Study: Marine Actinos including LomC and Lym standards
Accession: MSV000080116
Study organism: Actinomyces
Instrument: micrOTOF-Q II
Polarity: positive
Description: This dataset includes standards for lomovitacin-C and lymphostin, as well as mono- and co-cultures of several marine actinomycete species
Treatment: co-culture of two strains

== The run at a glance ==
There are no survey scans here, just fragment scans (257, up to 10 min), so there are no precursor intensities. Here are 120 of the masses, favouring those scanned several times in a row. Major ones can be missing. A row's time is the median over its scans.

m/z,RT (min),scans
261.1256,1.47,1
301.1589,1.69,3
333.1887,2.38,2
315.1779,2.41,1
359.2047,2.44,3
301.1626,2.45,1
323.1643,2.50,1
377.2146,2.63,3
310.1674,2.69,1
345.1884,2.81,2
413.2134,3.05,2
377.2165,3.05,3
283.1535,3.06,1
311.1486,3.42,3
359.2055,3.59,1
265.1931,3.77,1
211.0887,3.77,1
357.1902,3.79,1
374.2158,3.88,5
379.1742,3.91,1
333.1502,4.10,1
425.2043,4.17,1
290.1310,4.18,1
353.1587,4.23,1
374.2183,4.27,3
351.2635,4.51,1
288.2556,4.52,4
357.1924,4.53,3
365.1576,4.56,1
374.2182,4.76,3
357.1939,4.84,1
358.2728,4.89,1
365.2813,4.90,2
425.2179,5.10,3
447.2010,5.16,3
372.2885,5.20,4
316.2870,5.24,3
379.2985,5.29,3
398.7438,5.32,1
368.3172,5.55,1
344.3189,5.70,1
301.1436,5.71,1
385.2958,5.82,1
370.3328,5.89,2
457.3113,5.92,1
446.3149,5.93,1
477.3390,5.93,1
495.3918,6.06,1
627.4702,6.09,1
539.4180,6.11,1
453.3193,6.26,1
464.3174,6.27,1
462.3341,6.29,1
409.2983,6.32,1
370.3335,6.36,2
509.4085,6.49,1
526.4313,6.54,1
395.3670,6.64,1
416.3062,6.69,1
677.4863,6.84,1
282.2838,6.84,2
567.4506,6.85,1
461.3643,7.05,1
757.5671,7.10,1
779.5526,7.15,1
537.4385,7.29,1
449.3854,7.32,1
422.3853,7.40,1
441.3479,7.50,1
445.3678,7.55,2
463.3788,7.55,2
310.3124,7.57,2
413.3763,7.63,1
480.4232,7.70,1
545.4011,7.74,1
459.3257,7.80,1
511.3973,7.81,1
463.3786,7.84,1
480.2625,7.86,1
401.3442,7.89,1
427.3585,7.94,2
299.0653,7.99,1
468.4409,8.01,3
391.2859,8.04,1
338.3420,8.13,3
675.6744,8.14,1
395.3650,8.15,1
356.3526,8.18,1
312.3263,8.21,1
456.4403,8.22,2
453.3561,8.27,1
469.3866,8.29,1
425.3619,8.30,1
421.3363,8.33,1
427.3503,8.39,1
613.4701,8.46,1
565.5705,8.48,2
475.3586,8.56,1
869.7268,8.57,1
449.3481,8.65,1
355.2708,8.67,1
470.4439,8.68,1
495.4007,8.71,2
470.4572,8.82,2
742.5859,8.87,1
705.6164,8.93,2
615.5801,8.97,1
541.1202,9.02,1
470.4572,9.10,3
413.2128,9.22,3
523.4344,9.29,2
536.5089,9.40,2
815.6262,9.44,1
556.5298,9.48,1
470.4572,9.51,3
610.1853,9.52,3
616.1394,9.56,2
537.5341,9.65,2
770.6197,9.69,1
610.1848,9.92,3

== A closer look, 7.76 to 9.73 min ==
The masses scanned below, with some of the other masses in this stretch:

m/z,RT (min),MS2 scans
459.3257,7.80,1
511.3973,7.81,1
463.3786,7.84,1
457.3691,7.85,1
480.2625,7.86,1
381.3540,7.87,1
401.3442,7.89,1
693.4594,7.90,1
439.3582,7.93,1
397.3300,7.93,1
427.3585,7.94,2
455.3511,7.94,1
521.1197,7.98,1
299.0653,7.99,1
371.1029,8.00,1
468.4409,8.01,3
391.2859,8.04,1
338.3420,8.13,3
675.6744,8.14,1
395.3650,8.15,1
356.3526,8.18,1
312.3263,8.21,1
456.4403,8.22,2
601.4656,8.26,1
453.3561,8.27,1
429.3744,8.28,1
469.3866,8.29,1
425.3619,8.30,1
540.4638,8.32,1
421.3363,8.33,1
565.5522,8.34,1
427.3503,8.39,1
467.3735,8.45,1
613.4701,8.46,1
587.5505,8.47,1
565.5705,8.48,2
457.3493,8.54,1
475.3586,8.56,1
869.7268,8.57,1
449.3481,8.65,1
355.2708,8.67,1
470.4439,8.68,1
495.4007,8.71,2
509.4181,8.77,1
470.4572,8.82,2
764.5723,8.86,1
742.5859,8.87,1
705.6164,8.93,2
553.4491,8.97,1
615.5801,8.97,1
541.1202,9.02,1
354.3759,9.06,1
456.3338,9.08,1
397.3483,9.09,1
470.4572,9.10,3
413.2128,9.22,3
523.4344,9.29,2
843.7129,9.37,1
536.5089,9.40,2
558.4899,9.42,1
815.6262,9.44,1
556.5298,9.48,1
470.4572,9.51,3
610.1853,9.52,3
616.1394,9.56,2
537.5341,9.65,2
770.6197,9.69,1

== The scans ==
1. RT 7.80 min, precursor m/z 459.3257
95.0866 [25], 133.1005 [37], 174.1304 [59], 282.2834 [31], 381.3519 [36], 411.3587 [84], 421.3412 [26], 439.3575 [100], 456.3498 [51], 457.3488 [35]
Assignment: Small ions: 95.0866 C7H11+.

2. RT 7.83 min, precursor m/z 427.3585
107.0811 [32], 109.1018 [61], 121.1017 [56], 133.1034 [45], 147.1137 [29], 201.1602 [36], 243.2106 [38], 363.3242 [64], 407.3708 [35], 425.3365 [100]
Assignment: Ranked ion formulas (unconfirmed): C24H47N2O4+ 0.22. Small ions: 109.1018 C8H13+.

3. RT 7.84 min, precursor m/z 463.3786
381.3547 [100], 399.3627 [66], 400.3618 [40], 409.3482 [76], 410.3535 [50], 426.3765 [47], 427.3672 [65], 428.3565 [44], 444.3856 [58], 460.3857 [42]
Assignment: Mass differences fit 3 H2O to 409.3482, CH2O2 + H2O to 399.3627.

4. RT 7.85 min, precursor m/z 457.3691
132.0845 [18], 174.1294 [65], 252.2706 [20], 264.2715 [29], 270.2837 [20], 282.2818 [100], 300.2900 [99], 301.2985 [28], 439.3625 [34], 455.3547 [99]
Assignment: Tentative composition C30H49O3+. Another ion of the same compound would help confirm this. Much of the strong signal is not assigned to this ion.

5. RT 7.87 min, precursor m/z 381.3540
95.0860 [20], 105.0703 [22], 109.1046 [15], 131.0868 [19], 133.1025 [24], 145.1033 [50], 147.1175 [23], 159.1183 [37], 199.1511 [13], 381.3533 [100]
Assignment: The ion is C28H45+. Class: Steroids and steroid derivatives.
Peak formulas, by exact mass:
- 95.0860 C7H11+
- 105.0703 C8H9+
- 131.0868 C10H11+
- 133.1025 C10H13+
- 145.1033 C11H13+
- 147.1175 C11H15+
- 159.1183 C12H15+
- 381.3533 C28H45+ (precursor)

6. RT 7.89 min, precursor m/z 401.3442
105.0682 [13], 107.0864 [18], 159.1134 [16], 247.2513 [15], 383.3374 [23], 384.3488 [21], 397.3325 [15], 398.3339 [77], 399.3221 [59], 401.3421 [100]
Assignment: Tentative composition C27H45O2+.

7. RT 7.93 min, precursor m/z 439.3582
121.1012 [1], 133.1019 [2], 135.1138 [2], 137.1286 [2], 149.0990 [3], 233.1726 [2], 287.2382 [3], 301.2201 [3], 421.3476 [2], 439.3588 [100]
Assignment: The ion is C30H47O2+.
Peak formulas, by exact mass:
- 121.1012 C9H13+
- 133.1019 C10H13+
- 287.2382 C20H31O+
- 301.2201 C20H29O2+
- 421.3476 C30H45O+ loss of H2O
- 439.3588 C30H47O2+ (precursor)

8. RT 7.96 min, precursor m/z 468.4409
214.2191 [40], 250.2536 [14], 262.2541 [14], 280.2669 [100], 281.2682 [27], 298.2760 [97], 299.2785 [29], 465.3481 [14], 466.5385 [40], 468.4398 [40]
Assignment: Ranked ion formulas (unconfirmed): C29H58NO3+ 0.83. The first would be C29H57NO3 as [M+H]+. Assuming C29H58NO3+: assigned product ions: 298.2760 C18H36NO2+, 280.2669 C18H34NO+, 250.2536 C17H32N+, 214.2191 C13H28NO+.

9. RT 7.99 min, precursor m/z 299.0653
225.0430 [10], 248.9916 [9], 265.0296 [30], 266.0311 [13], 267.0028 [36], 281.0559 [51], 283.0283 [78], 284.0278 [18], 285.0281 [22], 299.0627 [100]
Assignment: Likely metal adduct ion.

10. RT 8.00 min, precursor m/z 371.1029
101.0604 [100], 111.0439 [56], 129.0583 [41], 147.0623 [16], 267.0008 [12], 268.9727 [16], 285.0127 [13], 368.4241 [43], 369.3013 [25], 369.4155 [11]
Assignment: Likely siloxane background ion. This scan alone may not settle the call.

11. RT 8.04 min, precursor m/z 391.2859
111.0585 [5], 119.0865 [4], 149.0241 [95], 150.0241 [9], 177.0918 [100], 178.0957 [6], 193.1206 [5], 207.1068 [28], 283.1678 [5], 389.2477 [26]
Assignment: The ion is C24H39O4+. Class: Benzene and substituted derivatives.
Peak formulas, by exact mass:
- 119.0865 C9H11+
- 149.0241 C8H5O3+
- 177.0918 C11H13O2+
- 193.1206 C12H17O2+

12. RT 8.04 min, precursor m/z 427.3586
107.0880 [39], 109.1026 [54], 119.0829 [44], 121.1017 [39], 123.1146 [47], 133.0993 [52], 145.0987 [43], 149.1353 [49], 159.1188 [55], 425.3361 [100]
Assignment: The ion is C29H47O2+.

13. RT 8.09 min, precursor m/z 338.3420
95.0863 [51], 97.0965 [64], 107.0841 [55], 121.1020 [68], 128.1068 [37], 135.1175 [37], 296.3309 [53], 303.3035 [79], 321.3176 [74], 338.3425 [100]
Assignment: The ion is C22H44NO+.
Peak formulas, by exact mass:
- 95.0863 C7H11+
- 107.0841 C8H11+
- 121.1020 C9H13+
- 128.1068 C7H14NO+
- 135.1175 C10H15+
- 296.3309 C20H42N+ loss of C2H2O
- 303.3035 C22H39+ loss of H2O + NH3
- 321.3176 C22H41O+ loss of NH3
- 338.3425 C22H44NO+ (precursor)

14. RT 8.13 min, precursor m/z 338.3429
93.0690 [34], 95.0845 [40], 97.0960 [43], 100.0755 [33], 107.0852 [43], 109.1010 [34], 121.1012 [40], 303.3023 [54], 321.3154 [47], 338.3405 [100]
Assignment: A weak lead: FA 22:1 amide, C22H43NO, [M+H]+.
Peak formulas, by exact mass:
- 93.0690 C7H9+
- 95.0845 C7H11+
- 100.0755 C5H10NO+
- 107.0852 C8H11+
- 109.1010 C8H13+
- 121.1012 C9H13+
- 303.3023 C22H39+ loss of H2O + NH3
- 321.3154 C22H41O+ loss of NH3
- 338.3405 C22H44NO+ (precursor)

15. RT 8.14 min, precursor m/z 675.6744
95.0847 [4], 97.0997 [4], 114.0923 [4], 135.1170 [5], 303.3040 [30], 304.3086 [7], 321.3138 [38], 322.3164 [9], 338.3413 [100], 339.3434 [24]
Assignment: Appears at about the same time as scan 14, and the two masses fit one molecule, C22H43NO, as [M+H]+ there and [2M+H]+ here. That would make the ion C44H87N2O2+.
Peak formulas, by exact mass:
- 95.0847 C7H11+
- 97.0997 C7H13+
- 114.0923 C6H12NO+
- 135.1170 C10H15+
- 321.3138 C22H41O+
- 338.3413 C22H44NO+

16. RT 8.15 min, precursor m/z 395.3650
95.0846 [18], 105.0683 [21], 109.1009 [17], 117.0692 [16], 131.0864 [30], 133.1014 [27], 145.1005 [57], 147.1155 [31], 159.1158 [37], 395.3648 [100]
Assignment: Tentative composition C29H47+. Class: Steroids and steroid derivatives.
Peak formulas, by exact mass:
- 95.0846 C7H11+
- 105.0683 C8H9+
- 109.1009 C8H13+
- 117.0692 C9H9+
- 131.0864 C10H11+
- 133.1014 C10H13+
- 145.1005 C11H13+
- 147.1155 C11H15+
- 159.1158 C12H15+
- 395.3648 C29H47+ (precursor)
Chance of each structure:
- Ikshusterol, CCC(CCC(C)C1CCC2C3C(O)C=C4CC(O)CCC4(C)C3CCC12C)C(C)C as [M+H-2H2O]+: 0.19
- Stigmast-4-ene-3,6-diol, CCC(CCC(C)C1CCC2C3CC(O)C4=CC(O)CCC4(C)C3CCC12C)C(C)C as [M+H-2H2O]+: 0.04
- CCC(CCC(C)C1CCC2C3C=CC4=CC=CCC4(C)C3CCC12C)C(C)C as [M+H]+: 0.04
- none of these: 0.73

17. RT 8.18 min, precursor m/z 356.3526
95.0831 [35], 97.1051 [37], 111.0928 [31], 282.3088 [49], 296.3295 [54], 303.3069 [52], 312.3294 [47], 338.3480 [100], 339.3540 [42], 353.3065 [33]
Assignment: Tentative composition C22H46NO2+.

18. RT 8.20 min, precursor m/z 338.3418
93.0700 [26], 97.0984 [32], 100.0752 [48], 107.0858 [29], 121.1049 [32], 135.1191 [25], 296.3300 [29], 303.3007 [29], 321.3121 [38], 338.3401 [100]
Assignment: Probably FA 22:1 amide, C22H43NO, as [M+H]+.

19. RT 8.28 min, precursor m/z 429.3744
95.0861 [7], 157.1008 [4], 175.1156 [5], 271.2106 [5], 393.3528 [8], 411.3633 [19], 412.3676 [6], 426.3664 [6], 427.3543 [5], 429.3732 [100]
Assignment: The ion is C29H49O2+.
Peak formulas, by exact mass:
- 95.0861 C7H11+
- 157.1008 C12H13+
- 393.3528 C29H45+ loss of 2 H2O
- 411.3633 C29H47O+ loss of H2O
- 429.3732 C29H49O2+ (precursor)

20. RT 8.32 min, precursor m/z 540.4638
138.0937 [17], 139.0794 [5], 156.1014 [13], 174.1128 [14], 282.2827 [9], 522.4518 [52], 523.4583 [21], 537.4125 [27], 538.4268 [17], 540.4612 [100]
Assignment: Tentative composition C32H62NO5+.
Peak formulas, by exact mass:
- 156.1014 C8H14NO2+
- 174.1128 C8H16NO3+
- 282.2827 C18H36NO+
- 522.4518 C32H60NO4+ loss of H2O
- 540.4612 C32H62NO5+ (precursor)

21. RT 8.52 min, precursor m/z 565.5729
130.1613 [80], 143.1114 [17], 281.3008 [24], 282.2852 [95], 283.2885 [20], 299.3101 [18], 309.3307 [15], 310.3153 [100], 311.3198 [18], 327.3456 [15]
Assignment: The ion is C36H73N2O2+. This scan alone may not settle the call. Much of the strong signal is not assigned to this ion.

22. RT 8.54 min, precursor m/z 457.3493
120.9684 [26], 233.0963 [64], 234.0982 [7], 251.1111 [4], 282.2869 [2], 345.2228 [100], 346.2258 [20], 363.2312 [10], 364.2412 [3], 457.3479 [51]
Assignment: [M+Na]+ of C24H51O4P, probably Tris(2-ethylhexyl)phosphate, CCCCC(CC)COP(=O)(OCC(CC)CCCC)OCC(CC)CCCC.

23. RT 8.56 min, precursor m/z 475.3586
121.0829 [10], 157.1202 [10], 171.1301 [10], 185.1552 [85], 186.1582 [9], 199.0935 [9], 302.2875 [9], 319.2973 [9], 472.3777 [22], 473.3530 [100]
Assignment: Tentative composition C24H53NaO5P+. Another ion of the same compound would help confirm this.

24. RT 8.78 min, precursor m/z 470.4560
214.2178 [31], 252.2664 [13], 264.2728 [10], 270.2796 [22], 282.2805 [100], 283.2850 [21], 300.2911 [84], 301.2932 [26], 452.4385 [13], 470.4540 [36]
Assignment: Ranked ion formulas (unconfirmed): C29H60NO3+ 0.22.

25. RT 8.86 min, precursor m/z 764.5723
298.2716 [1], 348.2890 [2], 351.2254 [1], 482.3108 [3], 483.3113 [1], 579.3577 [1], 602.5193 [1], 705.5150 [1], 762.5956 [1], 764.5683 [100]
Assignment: A weak lead: HexCer 36:2;O3, C42H79NO9, [M+Na]+. Another ion of the same compound would help confirm this.
Peak formulas, by exact mass:
- 298.2716 C18H36NO2+
- 579.3577 C30H52NaO9+
- 764.5683 C42H79NNaO9+ (precursor)

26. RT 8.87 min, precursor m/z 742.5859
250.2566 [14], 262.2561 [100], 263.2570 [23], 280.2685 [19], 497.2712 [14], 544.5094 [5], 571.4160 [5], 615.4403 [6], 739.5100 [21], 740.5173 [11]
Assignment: Comes out with scan 25, and the two masses fit one molecule, C42H79NO9, as [M+Na]+ there and [M+H]+ here. The ion is then C42H80NO9+.

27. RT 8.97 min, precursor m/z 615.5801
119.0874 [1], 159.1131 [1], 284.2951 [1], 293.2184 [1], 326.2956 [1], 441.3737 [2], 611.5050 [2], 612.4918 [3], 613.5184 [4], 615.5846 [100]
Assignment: Tentative composition C38H76N2NaO2+. Another ion of the same compound would help confirm this.

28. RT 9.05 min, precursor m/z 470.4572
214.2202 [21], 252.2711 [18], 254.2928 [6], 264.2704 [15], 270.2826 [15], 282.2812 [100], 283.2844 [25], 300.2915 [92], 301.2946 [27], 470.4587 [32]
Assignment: Ranked ion formulas (unconfirmed): C29H60NO3+ 0.87. The first would be C29H59NO3 as [M+H]+. Assuming C29H60NO3+: peaks explained: 300.2915 C18H38NO2+, 282.2812 C18H36NO+, 270.2826 C17H36NO+, 252.2711 C17H34N+.

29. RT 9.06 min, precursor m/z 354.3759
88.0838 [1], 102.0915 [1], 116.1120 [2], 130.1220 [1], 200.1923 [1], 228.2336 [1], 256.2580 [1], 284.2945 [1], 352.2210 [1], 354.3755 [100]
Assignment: Tentative composition C23H48NO+.

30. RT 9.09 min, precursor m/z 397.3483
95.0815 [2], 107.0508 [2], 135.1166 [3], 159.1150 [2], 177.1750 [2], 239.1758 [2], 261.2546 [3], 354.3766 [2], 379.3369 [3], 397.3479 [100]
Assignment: Tentative composition C28H45O+.

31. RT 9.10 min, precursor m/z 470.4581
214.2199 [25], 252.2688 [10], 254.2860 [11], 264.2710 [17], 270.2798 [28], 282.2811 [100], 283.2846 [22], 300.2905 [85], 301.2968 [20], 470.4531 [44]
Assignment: Ranked ion formulas (unconfirmed): C29H60NO3+ 0.90. The first would be C29H59NO3 as [M+H]+. Assuming C29H60NO3+: fragment formulas: 300.2905 C18H38NO2+, 282.2811 C18H36NO+, 270.2798 C17H36NO+, 254.2860 C17H36N+, 252.2688 C17H34N+.

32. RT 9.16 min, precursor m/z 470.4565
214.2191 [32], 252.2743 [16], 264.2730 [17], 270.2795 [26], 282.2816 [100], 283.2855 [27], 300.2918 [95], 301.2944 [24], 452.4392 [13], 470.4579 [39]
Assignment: Ranked ion formulas (unconfirmed): C29H60NO3+ 0.34.

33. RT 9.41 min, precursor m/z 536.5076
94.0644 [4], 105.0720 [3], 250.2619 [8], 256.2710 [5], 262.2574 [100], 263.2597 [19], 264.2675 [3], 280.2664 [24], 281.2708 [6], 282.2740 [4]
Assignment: The ion is C34H66NO3+. Much of the strong signal is not assigned to this ion.

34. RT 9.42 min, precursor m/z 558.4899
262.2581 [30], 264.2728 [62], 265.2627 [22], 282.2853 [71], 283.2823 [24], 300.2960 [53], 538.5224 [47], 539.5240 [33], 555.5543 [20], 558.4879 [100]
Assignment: The ion is C34H65NNaO3+. Another ion of the same compound would help confirm this. Much of the strong signal is not assigned to this ion.

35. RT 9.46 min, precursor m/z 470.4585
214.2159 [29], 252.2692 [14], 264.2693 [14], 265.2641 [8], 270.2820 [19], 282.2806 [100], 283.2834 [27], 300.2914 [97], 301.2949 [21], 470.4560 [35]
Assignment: C29H60NO3+ fits the precursor's mass; [M+H]+ of C29H59NO3. Structure not assigned.
Peak formulas, by exact mass:
- 214.2159 C13H28NO+
- 252.2692 C17H34N+
- 270.2820 C17H36NO+
- 282.2806 C18H36NO+
- 300.2914 C18H38NO2+
- 470.4560 C29H60NO3+ (precursor)

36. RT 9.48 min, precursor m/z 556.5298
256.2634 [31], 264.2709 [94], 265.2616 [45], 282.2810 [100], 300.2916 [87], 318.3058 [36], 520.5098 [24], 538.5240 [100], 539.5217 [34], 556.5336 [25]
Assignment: Probably Cer 34:0;O3, C34H69NO4, as [M+H]+.
Peak formulas, by exact mass:
- 256.2634 C16H34NO+
- 264.2709 C18H34N+
- 282.2810 C18H36NO+
- 300.2916 C18H38NO2+
- 520.5098 C34H66NO2+ loss of 2 H2O
- 538.5240 C34H68NO3+ loss of H2O
- 556.5336 C34H70NO4+ (precursor)

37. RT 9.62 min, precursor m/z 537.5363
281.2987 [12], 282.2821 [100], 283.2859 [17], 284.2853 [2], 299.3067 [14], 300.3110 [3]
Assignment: [M+H]+ of C34H68N2O2; a weak lead is N-[2-(hexadecanoylamino)ethyl]hexadecanamide, CCCCCCCCCCCCCCCC(=O)NCCNC(=O)CCCCCCCCCCCCCCC or something close to it. Class: Fatty Acyls.
Peak formulas, by exact mass:
- 281.2987 C18H37N2+
- 282.2821 C18H36NO+
- 299.3067 C18H39N2O+

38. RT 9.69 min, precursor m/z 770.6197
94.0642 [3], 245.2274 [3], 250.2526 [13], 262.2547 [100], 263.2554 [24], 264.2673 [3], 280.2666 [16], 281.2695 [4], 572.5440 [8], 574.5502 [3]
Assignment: Ion C44H84NO9+, likely [M+H]+ of C44H83NO9; structure open.
Peak formulas, by exact mass:
- 250.2526 C17H32N+
- 262.2547 C18H32N+
- 280.2666 C18H34NO+
- 572.5440 C38H70NO2+

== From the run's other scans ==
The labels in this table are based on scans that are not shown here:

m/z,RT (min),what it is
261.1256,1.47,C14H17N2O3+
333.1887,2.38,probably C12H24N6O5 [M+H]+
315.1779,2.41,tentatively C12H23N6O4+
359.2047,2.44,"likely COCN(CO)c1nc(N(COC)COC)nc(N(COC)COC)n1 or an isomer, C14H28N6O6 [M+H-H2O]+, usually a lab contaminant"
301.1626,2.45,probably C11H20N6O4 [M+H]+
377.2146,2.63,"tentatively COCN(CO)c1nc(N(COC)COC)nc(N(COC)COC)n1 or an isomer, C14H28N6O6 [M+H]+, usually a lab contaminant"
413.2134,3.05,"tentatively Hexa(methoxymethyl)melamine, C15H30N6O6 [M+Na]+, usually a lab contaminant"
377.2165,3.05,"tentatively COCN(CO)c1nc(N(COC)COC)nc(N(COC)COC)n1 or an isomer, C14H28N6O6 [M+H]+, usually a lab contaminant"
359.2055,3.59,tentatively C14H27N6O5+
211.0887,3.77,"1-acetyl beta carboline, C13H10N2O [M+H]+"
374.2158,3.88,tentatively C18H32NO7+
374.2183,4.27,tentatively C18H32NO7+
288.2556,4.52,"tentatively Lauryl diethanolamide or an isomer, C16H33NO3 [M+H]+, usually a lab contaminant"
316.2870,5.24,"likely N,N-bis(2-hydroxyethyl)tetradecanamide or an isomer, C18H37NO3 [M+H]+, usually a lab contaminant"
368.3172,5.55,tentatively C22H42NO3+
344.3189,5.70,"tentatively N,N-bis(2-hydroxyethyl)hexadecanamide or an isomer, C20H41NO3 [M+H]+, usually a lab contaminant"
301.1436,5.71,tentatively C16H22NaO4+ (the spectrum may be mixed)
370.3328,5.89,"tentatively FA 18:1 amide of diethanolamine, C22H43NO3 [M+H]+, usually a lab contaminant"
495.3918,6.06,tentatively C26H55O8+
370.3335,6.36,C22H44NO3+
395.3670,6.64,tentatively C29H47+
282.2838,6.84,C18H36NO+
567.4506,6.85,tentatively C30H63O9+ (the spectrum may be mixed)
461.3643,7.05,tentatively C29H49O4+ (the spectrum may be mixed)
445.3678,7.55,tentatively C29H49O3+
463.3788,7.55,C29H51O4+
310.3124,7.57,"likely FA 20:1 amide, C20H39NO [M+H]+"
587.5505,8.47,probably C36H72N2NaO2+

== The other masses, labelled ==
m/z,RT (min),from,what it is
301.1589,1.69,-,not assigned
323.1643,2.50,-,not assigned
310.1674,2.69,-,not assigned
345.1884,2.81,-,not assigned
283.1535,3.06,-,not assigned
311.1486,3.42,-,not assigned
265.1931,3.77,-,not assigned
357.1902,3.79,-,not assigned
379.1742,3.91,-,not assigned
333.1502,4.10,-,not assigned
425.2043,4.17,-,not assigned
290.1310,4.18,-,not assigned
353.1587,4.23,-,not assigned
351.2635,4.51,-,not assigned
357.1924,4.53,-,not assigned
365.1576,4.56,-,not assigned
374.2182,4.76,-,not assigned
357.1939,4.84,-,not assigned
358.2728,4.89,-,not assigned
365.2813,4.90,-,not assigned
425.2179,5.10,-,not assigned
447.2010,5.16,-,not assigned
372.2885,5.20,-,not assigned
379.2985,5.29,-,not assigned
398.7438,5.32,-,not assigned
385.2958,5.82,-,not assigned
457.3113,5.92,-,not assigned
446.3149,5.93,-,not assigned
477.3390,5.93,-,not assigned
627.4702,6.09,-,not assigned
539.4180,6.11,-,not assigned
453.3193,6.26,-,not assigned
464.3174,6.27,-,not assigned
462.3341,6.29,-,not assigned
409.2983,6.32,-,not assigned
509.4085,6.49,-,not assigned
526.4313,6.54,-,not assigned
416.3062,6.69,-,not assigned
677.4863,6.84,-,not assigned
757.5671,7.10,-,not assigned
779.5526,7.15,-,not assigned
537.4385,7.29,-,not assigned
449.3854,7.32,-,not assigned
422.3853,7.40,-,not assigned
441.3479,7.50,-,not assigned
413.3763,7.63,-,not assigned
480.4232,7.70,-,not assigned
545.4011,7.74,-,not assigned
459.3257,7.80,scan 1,not assigned
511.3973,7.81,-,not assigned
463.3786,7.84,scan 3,not assigned
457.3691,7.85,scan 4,tentatively C30H49O3+ (the spectrum may be mixed)
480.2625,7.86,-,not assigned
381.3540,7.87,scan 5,C28H45+
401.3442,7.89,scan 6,tentatively C27H45O2+
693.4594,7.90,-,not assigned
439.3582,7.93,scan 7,C30H47O2+
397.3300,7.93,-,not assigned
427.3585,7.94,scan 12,probably C29H47O2+
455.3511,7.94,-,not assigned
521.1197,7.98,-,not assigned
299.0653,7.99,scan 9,probably a metal adduct ion
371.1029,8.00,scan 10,probably a siloxane background ion
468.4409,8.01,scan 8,not assigned
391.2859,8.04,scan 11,C24H39O4+
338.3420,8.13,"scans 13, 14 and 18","likely FA 22:1 amide, C22H43NO [M+H]+, usually a lab contaminant"
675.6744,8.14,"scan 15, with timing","probably [2M+H]+ of the molecule that gives 338.3420 (likely FA 22:1 amide), usually a lab contaminant"
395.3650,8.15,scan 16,tentatively C29H47+
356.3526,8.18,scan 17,tentatively C22H46NO2+
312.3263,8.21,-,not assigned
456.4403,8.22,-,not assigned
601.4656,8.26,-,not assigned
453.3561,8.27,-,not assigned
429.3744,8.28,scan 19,C29H49O2+
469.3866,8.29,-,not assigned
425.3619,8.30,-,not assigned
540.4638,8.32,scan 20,tentatively C32H62NO5+
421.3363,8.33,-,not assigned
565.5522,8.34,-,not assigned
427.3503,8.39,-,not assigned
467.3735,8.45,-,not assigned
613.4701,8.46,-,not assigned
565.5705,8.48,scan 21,probably C36H73N2O2+ (the spectrum may be mixed)
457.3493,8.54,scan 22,"likely Tris(2-ethylhexyl)phosphate, C24H51O4P [M+Na]+, usually a lab contaminant"
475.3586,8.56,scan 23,tentatively C24H53NaO5P+
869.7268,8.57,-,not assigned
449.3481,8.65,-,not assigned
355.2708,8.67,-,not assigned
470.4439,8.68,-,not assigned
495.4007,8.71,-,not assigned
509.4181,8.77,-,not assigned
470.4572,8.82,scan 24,not assigned
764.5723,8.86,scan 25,"tentatively HexCer 36:2;O3, C42H79NO9 [M+Na]+"
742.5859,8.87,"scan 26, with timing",probably [M+H]+ of the molecule that gives 764.5723 (tentatively HexCer 36:2;O3)
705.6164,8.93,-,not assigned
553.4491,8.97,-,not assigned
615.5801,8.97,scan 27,tentatively C38H76N2NaO2+
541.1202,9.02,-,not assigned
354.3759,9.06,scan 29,tentatively C23H48NO+
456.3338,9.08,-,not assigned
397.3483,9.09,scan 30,tentatively C28H45O+
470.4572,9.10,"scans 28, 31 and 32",not assigned
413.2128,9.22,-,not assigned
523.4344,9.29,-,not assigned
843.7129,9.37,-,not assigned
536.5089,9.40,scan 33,probably C34H66NO3+ (the spectrum may be mixed)
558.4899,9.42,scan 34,probably C34H65NNaO3+ (the spectrum may be mixed)
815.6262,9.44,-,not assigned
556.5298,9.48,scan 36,"likely Cer 34:0;O3, C34H69NO4 [M+H]+"
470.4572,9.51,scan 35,probably C29H59NO3 [M+H]+
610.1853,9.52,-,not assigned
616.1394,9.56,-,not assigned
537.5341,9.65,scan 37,"tentatively N-[2-(hexadecanoylamino)ethyl]hexadecanamide or an isomer, C34H68N2O2 [M+H]+, usually a lab contaminant"
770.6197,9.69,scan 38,probably C44H83NO9 [M+H]+
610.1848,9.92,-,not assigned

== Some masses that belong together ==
- At 8.13 min, 2 masses probably come from one molecule, likely FA 22:1 amide (C22H43NO), usually a lab contaminant: 338.3420 [M+H]+ and 675.6744 [2M+H]+.
- At 8.86 min, 2 masses probably come from one molecule, tentatively HexCer 36:2;O3 (C42H79NO9): 764.5723 [M+Na]+ and 742.5859 [M+H]+.